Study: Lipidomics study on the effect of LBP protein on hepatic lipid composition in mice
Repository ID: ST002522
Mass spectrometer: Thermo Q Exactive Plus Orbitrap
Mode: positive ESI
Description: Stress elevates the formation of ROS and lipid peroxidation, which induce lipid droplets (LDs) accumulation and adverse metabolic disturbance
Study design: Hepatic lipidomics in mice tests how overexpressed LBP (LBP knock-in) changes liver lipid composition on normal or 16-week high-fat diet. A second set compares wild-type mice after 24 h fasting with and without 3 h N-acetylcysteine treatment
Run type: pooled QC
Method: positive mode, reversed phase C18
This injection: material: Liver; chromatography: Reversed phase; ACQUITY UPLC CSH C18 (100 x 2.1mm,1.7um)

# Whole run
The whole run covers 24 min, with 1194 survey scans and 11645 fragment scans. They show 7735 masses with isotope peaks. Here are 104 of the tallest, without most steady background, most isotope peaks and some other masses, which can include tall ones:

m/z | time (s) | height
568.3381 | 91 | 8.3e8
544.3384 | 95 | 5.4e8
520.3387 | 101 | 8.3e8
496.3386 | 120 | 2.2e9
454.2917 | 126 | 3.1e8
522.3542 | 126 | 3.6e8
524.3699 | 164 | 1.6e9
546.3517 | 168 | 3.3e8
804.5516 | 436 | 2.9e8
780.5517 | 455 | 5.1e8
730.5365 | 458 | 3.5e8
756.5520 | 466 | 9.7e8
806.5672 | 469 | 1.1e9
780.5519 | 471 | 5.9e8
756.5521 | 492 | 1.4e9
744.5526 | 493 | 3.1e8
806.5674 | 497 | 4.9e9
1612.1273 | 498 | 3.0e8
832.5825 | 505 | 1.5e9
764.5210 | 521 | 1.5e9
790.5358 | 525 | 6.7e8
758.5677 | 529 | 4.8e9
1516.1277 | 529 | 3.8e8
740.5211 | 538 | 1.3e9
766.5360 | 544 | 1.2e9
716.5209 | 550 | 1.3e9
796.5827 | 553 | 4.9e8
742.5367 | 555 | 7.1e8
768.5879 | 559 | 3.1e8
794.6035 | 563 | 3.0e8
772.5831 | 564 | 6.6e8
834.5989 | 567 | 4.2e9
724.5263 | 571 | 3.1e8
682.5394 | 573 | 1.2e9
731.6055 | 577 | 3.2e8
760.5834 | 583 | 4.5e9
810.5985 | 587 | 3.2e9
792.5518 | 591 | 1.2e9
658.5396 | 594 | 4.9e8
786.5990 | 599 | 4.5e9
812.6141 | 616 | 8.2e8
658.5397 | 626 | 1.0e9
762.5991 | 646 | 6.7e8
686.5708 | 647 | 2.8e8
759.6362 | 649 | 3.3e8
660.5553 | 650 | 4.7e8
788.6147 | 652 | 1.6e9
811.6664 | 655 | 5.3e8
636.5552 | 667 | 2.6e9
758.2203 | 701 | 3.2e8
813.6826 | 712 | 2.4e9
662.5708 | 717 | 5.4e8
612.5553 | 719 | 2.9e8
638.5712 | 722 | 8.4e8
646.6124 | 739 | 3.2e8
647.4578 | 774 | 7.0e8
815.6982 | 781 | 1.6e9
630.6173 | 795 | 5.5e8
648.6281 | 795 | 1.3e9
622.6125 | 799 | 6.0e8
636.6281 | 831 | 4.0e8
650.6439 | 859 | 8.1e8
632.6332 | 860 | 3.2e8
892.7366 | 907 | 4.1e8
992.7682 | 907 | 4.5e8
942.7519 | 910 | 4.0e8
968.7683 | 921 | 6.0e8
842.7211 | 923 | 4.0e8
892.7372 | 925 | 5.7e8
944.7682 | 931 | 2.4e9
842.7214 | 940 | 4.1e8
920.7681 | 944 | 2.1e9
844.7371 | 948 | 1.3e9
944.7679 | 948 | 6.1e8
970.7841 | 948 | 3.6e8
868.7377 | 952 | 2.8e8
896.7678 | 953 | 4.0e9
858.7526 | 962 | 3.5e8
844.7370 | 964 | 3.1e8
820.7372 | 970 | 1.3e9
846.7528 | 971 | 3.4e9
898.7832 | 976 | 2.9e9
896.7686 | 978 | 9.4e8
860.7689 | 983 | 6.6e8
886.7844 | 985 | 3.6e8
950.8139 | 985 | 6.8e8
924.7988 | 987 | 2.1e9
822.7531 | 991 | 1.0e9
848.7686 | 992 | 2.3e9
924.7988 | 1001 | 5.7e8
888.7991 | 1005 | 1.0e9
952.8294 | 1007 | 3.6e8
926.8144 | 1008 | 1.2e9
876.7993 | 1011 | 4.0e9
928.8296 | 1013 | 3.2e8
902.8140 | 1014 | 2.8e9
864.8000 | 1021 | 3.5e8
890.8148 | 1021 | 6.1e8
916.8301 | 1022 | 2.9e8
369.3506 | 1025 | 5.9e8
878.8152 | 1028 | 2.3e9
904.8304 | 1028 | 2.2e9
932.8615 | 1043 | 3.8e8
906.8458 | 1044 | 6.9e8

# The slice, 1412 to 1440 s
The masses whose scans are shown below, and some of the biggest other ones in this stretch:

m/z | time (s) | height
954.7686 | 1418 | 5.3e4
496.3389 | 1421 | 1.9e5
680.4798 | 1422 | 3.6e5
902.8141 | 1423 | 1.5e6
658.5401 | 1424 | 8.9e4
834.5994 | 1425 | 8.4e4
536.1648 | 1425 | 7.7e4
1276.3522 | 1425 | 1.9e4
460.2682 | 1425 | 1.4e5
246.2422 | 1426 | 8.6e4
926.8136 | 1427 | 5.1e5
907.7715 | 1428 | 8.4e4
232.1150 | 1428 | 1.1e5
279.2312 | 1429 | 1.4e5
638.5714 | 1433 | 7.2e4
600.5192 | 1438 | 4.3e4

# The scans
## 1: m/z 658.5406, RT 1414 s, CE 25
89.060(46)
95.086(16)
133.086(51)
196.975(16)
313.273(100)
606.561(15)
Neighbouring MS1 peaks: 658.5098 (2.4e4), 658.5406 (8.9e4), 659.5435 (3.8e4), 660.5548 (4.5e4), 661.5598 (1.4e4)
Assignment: Ion C41H72NO5+, likely [M+NH4]+ of C41H68O5; structure open. Likely class: Glycerolipids. This scan alone may not settle the call.
Annotated peaks: 313.273 C19H37O3+; 95.086 C7H11+

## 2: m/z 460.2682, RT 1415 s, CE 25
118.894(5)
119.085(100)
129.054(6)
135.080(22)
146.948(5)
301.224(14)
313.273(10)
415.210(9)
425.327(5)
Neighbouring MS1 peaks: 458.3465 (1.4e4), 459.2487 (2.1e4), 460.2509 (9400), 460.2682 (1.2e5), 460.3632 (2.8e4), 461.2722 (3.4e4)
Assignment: Tentative composition C26H38NO6+. This scan alone may not settle the call.
Annotated peaks: 135.080 C9H11O+; 129.054 C6H9O3+; 119.085 C9H11+

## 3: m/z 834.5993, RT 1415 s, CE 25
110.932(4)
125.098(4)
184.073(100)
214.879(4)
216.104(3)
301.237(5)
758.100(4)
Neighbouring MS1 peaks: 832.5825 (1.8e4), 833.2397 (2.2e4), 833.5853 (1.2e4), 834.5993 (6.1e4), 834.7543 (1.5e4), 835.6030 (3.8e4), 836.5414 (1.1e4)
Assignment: Lipid: PC 40:6 (C48H84NO8P, [M+H]+).
Annotated peaks: 301.237 C17H33O4+; 184.073 C5H15NO4P+

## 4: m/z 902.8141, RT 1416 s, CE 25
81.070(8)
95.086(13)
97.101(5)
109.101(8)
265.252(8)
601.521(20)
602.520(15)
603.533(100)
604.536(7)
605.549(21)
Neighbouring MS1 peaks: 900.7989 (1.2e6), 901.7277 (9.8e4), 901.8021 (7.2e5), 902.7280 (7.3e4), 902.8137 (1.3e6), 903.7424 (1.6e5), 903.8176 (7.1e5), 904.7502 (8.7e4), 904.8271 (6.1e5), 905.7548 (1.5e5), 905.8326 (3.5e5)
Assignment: Level 3: TG 54:3 | C57H104O6 | [M+NH4]+.
Annotated peaks: 605.549 C39H73O4+; 601.521 C39H69O4+; 109.101 C8H13+; 97.101 C7H13+; 95.086 C7H11+; 81.070 C6H9+

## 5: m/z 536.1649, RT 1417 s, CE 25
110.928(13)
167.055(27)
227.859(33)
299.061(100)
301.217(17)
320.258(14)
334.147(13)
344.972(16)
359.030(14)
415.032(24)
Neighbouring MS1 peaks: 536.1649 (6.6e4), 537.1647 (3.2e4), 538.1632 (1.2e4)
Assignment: Likely siloxane background ion.

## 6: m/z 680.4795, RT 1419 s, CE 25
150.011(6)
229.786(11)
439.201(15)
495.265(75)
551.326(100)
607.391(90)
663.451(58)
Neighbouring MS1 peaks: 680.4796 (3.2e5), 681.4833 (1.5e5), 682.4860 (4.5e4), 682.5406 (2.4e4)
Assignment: Composition C42H67NO4P+; not identified further. This ion alone may not settle the call.

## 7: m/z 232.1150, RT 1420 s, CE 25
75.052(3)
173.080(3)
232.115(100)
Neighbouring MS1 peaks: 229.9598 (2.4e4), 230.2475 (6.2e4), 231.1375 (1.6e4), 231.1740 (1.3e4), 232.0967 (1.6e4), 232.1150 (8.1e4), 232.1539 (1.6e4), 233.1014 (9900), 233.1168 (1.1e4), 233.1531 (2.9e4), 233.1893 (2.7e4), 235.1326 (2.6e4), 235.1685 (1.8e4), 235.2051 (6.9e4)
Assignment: [M+Na]+ of C8H19NO5, probably bis-tris, OCCN(CCO)C(CO)(CO)CO. This ion alone may not settle the call.
Annotated peaks: 232.115 C8H19NNaO5+ (precursor); 173.080 C8H13O4+

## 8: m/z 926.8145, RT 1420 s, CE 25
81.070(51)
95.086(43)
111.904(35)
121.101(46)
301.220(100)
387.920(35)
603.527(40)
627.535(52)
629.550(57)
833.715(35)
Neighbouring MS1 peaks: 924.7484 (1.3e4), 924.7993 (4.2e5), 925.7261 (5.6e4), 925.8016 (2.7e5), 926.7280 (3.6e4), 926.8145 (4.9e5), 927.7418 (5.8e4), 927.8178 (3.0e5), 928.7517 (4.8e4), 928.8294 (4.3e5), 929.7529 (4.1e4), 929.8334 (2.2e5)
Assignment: Composition C59H108NO6+; not identified further.

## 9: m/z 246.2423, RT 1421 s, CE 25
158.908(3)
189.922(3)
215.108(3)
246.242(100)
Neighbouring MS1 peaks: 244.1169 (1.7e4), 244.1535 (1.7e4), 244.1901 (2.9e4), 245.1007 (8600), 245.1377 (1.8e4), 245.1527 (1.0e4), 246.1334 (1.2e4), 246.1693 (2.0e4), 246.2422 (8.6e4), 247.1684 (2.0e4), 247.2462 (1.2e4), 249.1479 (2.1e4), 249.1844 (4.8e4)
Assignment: Tentative composition C14H32NO2+.

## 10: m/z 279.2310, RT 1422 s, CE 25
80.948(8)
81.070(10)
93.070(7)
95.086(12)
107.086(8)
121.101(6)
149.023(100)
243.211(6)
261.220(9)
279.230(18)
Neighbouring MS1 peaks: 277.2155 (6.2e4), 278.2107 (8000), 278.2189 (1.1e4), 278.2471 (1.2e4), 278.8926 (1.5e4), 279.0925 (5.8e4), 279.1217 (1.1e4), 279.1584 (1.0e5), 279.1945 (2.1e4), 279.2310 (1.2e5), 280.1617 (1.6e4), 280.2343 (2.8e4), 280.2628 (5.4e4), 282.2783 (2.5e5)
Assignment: Composition C18H31O2+; not identified further. The spectrum may be mixed.

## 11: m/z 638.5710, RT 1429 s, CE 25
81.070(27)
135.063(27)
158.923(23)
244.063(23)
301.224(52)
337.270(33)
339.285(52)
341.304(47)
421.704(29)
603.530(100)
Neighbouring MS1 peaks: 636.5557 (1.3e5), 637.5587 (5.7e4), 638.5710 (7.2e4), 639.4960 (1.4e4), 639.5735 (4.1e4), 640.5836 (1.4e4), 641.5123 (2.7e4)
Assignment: Composition C39H76NO5+; not identified further. This scan alone may not settle the call.

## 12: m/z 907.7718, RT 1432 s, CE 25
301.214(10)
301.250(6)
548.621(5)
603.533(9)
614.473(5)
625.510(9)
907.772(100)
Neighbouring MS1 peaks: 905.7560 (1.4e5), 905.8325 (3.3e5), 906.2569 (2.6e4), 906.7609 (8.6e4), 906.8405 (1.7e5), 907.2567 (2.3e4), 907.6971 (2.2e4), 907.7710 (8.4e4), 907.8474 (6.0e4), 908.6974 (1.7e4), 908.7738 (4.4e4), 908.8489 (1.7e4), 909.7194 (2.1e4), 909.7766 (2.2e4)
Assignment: Tentative composition C57H104NaO6+. Likely class: Glycerolipids.
Annotated peaks: 907.772 C57H104NaO6+ (precursor); 301.250 C19H34NaO+; 301.214 C18H30NaO2+

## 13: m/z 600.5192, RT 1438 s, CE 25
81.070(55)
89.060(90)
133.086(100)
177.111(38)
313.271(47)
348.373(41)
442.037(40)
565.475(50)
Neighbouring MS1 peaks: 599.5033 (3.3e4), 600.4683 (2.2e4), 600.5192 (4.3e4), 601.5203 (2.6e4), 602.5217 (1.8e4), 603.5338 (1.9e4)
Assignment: Ion C35H70NO6+, likely [M+NH4]+ of C35H66O6; structure open. This scan alone may not settle the call.
Annotated peaks: 81.070 C6H9+

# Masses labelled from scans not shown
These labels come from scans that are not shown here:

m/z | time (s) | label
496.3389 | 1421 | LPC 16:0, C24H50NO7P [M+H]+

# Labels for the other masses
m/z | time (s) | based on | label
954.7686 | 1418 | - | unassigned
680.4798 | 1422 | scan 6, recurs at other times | probably C42H67NO4P+ (perhaps background, or a peak's tail)
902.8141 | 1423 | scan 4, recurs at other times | TG 54:3, C57H104O6 [M+NH4]+ (perhaps background, or a peak's tail)
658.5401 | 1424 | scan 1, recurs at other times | probably C41H68O5 [M+NH4]+ (perhaps background, or a peak's tail)
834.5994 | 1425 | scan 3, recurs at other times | PC 40:6, C48H84NO8P [M+H]+ (perhaps background, or a peak's tail)
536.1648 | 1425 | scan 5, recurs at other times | probably a siloxane background ion (perhaps background, or a peak's tail)
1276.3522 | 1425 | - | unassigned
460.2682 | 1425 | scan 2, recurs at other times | tentatively C26H38NO6+ (perhaps background, or a peak's tail)
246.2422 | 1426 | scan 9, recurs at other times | tentatively C14H32NO2+ (perhaps background, or a peak's tail)
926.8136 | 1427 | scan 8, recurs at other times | probably C59H108NO6+ (perhaps background, or a peak's tail)
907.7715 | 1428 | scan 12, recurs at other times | tentatively C57H104NaO6+ (perhaps background, or a peak's tail)
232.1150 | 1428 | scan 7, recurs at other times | likely bis-tris, C8H19NO5 [M+Na]+, usually a lab contaminant (perhaps background, or a peak's tail)
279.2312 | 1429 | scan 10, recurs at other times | probably C18H31O2+ (the spectrum may be mixed) (perhaps background, or a peak's tail)
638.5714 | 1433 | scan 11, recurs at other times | probably C39H76NO5+ (perhaps background, or a peak's tail)
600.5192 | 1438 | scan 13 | probably C35H66O6 [M+NH4]+